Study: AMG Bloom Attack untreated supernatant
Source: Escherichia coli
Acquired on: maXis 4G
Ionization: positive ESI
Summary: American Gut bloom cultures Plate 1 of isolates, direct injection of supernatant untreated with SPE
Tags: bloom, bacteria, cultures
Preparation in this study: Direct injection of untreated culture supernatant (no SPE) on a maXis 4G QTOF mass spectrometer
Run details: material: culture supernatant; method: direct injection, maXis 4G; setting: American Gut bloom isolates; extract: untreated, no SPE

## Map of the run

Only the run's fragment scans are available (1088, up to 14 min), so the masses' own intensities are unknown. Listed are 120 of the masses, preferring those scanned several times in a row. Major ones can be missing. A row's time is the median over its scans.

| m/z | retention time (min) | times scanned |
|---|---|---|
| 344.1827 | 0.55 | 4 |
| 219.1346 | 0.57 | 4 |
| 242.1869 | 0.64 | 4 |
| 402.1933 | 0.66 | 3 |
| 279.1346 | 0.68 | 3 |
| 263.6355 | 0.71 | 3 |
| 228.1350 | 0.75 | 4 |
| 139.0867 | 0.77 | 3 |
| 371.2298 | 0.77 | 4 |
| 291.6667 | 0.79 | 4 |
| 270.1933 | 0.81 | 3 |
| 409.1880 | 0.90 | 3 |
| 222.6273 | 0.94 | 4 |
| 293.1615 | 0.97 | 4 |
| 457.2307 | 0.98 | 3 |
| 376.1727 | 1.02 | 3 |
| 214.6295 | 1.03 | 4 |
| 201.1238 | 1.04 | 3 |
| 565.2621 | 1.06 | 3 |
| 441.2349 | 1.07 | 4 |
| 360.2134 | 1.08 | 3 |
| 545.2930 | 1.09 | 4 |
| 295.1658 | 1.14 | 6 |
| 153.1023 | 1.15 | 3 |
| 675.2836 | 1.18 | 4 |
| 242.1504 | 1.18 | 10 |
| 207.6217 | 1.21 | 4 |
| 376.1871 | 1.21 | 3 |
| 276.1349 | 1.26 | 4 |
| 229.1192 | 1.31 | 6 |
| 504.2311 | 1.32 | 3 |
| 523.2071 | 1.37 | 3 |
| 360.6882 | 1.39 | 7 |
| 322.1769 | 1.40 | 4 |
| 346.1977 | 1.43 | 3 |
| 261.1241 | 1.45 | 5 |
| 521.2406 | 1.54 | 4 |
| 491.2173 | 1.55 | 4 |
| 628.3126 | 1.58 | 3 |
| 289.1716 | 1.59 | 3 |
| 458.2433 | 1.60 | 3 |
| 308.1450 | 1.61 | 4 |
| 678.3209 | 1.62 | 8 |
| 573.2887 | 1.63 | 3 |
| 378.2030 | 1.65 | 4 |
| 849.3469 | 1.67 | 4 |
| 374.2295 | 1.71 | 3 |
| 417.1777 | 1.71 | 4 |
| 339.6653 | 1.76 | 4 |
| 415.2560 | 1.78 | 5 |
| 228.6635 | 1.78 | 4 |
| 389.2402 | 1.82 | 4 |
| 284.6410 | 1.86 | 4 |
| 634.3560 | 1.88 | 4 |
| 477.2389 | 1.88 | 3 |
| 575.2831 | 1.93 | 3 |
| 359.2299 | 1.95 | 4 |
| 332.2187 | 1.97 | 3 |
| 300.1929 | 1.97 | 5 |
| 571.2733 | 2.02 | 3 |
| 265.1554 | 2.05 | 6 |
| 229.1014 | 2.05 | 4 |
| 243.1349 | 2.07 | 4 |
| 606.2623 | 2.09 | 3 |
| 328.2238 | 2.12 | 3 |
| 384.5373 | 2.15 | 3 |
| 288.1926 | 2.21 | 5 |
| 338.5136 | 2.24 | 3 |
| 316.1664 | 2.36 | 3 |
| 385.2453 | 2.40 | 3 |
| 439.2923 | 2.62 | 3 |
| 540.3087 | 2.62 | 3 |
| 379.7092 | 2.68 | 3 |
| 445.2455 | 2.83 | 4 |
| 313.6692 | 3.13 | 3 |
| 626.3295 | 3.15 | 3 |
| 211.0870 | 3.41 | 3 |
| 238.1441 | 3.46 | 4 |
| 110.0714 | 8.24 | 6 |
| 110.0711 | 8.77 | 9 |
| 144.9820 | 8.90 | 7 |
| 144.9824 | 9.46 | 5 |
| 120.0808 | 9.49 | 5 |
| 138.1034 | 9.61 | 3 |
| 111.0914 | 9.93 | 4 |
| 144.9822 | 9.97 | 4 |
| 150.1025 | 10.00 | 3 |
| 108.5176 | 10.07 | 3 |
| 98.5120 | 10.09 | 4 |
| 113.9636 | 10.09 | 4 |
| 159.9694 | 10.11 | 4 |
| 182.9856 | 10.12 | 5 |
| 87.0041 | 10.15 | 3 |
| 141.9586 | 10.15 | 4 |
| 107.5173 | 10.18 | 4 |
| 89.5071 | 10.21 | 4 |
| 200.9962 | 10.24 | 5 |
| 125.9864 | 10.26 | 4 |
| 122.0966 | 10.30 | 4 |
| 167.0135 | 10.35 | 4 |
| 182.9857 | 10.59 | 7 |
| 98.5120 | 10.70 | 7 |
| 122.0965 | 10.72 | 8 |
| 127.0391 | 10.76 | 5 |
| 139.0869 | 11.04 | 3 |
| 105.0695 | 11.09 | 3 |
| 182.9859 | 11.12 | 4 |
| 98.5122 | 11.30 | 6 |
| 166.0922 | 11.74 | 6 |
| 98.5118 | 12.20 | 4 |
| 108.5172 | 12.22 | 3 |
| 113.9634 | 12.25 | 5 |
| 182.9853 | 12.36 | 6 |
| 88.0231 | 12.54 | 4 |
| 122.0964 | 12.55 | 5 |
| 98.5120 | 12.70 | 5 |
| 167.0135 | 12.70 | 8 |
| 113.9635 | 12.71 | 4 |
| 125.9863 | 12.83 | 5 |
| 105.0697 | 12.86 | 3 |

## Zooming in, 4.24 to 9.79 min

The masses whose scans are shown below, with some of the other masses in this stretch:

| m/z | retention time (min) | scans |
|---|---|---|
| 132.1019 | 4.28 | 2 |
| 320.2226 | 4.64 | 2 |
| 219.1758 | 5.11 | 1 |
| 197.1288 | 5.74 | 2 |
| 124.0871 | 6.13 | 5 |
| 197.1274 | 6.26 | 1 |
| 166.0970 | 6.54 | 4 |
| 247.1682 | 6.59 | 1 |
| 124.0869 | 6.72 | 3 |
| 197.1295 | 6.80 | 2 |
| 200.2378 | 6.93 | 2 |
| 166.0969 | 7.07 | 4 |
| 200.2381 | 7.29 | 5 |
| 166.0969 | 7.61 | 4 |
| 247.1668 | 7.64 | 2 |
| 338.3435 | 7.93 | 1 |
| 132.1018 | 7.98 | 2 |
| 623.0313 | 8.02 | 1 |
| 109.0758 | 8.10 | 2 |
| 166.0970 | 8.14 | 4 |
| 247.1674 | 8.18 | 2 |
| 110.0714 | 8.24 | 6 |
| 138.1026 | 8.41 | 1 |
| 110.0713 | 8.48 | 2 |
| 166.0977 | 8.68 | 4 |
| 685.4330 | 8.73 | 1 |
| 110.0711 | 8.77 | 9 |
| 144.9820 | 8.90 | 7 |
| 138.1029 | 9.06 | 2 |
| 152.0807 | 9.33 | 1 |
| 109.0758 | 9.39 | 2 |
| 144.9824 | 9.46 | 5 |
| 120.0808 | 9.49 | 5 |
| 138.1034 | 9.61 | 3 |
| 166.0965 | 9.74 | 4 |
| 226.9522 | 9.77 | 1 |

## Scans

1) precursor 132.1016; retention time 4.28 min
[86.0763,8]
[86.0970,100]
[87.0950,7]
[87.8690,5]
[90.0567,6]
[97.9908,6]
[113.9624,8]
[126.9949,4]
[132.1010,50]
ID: Likely formula C6H13NO2 ([M+H]+, ion C6H14NO2+). A better scan would help confirm this. Estimated probability 0.88.
Chance of each structure for C6H13NO2 [M+H]+: 0.28 Leucine, CC(C)CC(N)C(=O)O; 0.72 something else
Peaks: m/z 132.1010 precursor; m/z 86.0970 C5H12N+ loss of CH2O2

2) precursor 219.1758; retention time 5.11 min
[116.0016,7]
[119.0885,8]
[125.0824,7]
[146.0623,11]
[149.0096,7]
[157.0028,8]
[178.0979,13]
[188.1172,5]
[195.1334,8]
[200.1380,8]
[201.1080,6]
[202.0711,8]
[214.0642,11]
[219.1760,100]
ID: Best ion formula, uncertain: C15H23O+. A better scan would help confirm this.

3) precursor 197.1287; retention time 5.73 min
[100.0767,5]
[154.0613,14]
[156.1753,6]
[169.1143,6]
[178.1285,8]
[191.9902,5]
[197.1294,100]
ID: Best ion formula, uncertain: C10H17N2O2+. A better scan would help confirm this.

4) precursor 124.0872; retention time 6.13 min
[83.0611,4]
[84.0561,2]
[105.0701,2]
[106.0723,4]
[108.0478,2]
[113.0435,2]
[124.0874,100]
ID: Ion formula C6H10N3+; adduct and structure open. A better scan would help confirm this.

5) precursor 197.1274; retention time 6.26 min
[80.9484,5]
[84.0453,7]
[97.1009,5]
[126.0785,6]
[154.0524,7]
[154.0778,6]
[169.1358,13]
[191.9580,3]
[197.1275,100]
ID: Best ion formula, uncertain: C10H17N2O2+. A better scan would help confirm this.

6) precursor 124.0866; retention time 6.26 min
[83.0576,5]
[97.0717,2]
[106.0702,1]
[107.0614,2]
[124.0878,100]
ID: Best ion formula, uncertain: C6H10N3+.

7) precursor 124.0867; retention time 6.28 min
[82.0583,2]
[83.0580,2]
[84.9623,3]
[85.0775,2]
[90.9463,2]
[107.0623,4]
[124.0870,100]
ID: Best ion formula, uncertain: C6H10N3+.

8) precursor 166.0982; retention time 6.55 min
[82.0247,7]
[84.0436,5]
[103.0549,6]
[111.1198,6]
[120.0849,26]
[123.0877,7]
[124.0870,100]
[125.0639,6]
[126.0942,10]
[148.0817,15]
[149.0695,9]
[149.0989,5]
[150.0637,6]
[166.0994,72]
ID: Neutral losses: C2H2O to 124.0870. Candidate ion formulas, none certain: C8H12N3O+, score 0.53. Top candidate: [M+H]+ of C8H11N3O. Under C8H12N3O+: peaks explained: 124.0870 C6H10N3+, 84.0436 C4H6NO+.

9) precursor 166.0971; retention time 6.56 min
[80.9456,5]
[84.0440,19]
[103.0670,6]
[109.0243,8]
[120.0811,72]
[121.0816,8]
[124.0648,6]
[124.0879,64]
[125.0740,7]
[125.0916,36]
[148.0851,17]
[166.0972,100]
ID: Likely formula C8H11N3O ([M+H]+, ion C8H12N3O+).

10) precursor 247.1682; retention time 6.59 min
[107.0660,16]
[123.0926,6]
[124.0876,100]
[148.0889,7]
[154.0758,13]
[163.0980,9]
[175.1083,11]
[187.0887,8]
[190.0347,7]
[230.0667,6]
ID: Best ion formula, uncertain: C12H19N6+. A better scan would help confirm this. Estimated probability 0.81.
Peaks: m/z 163.0980 C8H11N4+ loss of C4H8N2; m/z 124.0876 C6H10N3+; m/z 123.0926 C7H11N2+

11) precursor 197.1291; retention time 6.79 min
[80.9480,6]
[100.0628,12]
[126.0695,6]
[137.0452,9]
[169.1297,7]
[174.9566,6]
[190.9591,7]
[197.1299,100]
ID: Best ion formula, uncertain: C10H17N2O2+.

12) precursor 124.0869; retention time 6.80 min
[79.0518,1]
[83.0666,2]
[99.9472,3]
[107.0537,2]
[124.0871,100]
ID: Best ion formula, uncertain: C6H10N3+.

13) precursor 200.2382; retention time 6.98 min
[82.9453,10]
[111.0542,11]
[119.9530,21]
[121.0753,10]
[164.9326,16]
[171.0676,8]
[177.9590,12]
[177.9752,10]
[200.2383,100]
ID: Best ion formula, uncertain: C13H30N+.

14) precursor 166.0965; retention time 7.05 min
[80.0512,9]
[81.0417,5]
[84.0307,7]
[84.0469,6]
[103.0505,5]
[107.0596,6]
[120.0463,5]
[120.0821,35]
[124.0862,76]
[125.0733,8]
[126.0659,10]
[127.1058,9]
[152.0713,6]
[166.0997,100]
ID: Neutral losses: C2H2O to 124.0862. Fragments with one fitting formula: 126.0659 C5H8N3O+, 124.0862 C6H10N3+.

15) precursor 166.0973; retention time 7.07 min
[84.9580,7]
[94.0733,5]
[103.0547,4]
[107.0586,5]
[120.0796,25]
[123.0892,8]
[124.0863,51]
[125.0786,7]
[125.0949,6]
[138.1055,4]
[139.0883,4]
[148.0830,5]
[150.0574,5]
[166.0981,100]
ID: Likely formula C8H11N3O ([M+H]+, ion C8H12N3O+). A better scan would help confirm this. Estimated probability 0.82.
Peaks: m/z 166.0981 precursor; m/z 124.0863 C6H10N3+ loss of C2H2O

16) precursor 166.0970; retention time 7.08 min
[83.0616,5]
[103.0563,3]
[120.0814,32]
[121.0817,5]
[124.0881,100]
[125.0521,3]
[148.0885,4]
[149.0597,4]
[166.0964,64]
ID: Likely formula C8H11N3O ([M+H]+, ion C8H12N3O+).

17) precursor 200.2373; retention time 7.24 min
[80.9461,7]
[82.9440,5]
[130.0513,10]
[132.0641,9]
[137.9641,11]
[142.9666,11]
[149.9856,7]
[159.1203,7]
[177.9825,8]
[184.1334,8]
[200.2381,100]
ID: Best ion formula, uncertain: C13H30N+.

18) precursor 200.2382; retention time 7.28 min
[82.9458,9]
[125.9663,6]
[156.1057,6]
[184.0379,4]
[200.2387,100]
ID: Ion formula C13H30N+; adduct and structure open.

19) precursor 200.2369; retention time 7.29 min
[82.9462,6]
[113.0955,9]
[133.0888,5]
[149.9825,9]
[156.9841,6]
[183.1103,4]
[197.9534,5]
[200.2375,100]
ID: Best ion formula, uncertain: C13H30N+. A better scan would help confirm this.

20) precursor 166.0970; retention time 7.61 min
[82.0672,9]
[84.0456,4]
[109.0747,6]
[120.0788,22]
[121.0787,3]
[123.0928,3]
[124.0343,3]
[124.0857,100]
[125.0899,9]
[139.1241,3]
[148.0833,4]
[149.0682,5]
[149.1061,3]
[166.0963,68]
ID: Best ion formula, uncertain: C8H12N3O+. A better scan would help confirm this.

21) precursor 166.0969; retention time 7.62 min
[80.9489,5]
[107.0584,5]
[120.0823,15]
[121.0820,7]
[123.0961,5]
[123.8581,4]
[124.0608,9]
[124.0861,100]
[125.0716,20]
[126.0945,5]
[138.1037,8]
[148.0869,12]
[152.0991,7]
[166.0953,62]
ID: Neutral losses: H2O to 148.0869, C2H2O to 124.0861. Fragments with one fitting formula: 125.0716 C6H9N2O+. Candidate ion formulas, none certain: C8H12N3O+, score 0.49.

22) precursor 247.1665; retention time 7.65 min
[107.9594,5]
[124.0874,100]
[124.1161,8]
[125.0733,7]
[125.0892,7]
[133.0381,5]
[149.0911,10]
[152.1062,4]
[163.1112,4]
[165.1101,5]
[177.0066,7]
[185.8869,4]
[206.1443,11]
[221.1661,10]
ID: Ion formula C12H19N6+; adduct and structure open. A better scan would help confirm this. Estimated probability 0.92.
Peaks: m/z 124.0874 C6H10N3+

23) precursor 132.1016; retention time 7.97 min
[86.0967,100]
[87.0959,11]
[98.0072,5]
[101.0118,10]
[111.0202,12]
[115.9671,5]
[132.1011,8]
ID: Tentatively Leucine, CC(C)CC(N)C(=O)O or a related isomer (C6H13NO2, [M+H]+). A better scan would help confirm this. Estimated probability 0.59.
Peaks: m/z 132.1011 precursor; m/z 86.0967 C5H12N+ loss of CH2O2

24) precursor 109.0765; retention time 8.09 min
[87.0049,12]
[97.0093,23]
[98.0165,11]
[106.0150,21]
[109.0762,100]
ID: Best ion formula, uncertain: C6H9N2+. A better scan would help confirm this.

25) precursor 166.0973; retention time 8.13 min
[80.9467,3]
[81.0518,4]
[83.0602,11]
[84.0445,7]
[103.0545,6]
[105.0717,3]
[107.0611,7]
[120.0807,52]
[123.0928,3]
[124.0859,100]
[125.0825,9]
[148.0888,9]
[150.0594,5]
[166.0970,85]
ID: Likely formula C8H11N3O ([M+H]+, ion C8H12N3O+). Estimated probability 0.87.
Peaks: m/z 166.0970 precursor; m/z 124.0859 C6H10N3+ loss of C2H2O; m/z 107.0611 C6H7N2+ loss of C2H5NO; m/z 84.0445 C4H6NO+ loss of C4H6N2; m/z 83.0602 C4H7N2+ loss of C4H5NO

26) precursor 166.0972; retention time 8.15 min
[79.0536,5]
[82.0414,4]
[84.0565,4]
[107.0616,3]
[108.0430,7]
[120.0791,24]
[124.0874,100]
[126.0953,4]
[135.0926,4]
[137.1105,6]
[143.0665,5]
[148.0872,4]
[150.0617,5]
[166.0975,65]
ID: Likely formula C8H11N3O ([M+H]+, ion C8H12N3O+). A better scan would help confirm this. Estimated probability 0.83.
Peaks: m/z 166.0975 precursor; m/z 148.0872 C8H10N3+ loss of H2O; m/z 124.0874 C6H10N3+ loss of C2H2O; m/z 79.0536 C6H7+ loss of C2H5N3O

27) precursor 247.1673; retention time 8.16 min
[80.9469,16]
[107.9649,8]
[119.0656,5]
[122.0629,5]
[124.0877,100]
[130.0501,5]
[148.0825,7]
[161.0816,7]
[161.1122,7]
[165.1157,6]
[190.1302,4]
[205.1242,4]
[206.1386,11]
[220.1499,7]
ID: Best ion formula, uncertain: C12H19N6+. A better scan would help confirm this. Estimated probability 0.90.
Peaks: m/z 161.0816 C8H9N4+ loss of C4H10N2; m/z 124.0877 C6H10N3+

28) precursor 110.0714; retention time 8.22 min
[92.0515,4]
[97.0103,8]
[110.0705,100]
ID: Ion formula C5H8N3+; adduct and structure open. A better scan would help confirm this.

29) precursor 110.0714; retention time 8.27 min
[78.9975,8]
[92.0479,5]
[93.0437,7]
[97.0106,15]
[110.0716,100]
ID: Likely formula C5H7N3 ([M+H]+, ion C5H8N3+).

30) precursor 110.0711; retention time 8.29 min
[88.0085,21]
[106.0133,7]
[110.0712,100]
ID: Likely formula C5H7N3 ([M+H]+, ion C5H8N3+).

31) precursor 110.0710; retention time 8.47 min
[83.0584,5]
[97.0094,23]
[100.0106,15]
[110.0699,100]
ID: Ion formula C5H8N3+; adduct and structure open. A better scan would help confirm this.

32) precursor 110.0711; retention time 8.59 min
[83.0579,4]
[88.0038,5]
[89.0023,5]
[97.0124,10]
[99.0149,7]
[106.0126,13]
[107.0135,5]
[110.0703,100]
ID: Likely formula C5H7N3 ([M+H]+, ion C5H8N3+).

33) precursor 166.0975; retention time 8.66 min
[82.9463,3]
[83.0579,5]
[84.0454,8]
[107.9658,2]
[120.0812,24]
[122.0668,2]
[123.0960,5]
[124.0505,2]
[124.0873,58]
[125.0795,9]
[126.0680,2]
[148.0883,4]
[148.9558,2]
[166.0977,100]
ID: Likely formula C8H11N3O ([M+H]+, ion C8H12N3O+). A better scan would help confirm this. Estimated probability 0.85.
Peaks: m/z 166.0977 precursor; m/z 124.0873 C6H10N3+ loss of C2H2O; m/z 84.0454 C4H6NO+ loss of C4H6N2

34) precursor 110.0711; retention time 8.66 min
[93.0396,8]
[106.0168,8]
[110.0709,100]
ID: Ion formula C5H8N3+; adduct and structure open. A better scan would help confirm this.

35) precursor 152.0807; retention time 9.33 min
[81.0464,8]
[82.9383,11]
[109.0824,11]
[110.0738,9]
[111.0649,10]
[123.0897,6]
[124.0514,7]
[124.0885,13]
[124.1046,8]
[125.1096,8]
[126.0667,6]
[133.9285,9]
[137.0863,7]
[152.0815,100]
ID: Unassigned.

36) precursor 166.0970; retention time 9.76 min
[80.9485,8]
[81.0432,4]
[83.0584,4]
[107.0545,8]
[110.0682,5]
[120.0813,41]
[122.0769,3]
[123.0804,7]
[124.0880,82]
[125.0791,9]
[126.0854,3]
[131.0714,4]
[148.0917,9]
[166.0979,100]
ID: Ion formula C8H12N3O+; adduct and structure open. A better scan would help confirm this.

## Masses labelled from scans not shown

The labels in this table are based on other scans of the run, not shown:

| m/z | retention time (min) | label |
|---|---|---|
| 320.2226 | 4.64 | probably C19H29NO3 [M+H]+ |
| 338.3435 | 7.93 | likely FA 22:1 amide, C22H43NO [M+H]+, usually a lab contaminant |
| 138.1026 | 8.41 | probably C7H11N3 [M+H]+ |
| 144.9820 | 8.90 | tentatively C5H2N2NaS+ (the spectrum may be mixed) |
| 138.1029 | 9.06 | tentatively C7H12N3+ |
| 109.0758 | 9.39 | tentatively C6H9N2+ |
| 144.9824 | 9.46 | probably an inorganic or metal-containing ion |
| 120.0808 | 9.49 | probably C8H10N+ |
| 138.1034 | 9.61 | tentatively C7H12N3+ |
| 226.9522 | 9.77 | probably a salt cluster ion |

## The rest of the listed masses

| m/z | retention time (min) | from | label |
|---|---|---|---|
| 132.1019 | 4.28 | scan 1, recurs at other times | probably C6H13NO2 [M+H]+ (perhaps background, or a peak's tail) |
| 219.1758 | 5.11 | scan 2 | tentatively C15H23O+ |
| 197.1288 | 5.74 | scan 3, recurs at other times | tentatively C10H17N2O2+ (perhaps background, or a peak's tail) |
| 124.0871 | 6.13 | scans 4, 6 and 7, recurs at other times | probably C6H10N3+ (perhaps background, or a peak's tail) |
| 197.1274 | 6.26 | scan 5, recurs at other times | tentatively C10H17N2O2+ (perhaps background, or a peak's tail) |
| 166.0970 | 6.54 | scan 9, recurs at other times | probably C8H11N3O [M+H]+ (perhaps background, or a peak's tail) |
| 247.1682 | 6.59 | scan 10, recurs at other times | tentatively C12H19N6+ (perhaps background, or a peak's tail) |
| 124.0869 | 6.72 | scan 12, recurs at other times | tentatively C6H10N3+ (perhaps background, or a peak's tail) |
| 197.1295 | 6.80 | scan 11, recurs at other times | tentatively C10H17N2O2+ (perhaps background, or a peak's tail) |
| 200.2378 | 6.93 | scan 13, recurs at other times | tentatively C13H30N+ (perhaps background, or a peak's tail) |
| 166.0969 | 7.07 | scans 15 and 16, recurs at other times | probably C8H11N3O [M+H]+ (perhaps background, or a peak's tail) |
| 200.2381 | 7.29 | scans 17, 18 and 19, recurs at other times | tentatively C13H30N+ (perhaps background, or a peak's tail) |
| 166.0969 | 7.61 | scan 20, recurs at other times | tentatively C8H12N3O+ (perhaps background, or a peak's tail) |
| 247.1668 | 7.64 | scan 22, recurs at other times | probably C12H19N6+ (perhaps background, or a peak's tail) |
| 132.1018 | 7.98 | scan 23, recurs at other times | tentatively Leucine or an isomer, C6H13NO2 [M+H]+ (perhaps background, or a peak's tail) |
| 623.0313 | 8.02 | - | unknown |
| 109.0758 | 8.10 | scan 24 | tentatively C6H9N2+ |
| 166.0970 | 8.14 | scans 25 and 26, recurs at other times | probably C8H11N3O [M+H]+ (perhaps background, or a peak's tail) |
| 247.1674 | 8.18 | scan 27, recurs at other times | tentatively C12H19N6+ (perhaps background, or a peak's tail) |
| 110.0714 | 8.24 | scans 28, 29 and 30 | probably C5H7N3 [M+H]+ |
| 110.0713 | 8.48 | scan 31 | probably C5H8N3+ |
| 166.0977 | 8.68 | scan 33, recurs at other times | probably C8H11N3O [M+H]+ (perhaps background, or a peak's tail) |
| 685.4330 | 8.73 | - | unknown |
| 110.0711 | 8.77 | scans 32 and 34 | probably C5H7N3 [M+H]+ |
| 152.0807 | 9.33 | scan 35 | unknown |
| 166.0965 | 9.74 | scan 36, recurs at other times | probably C8H12N3O+ (perhaps background, or a peak's tail) |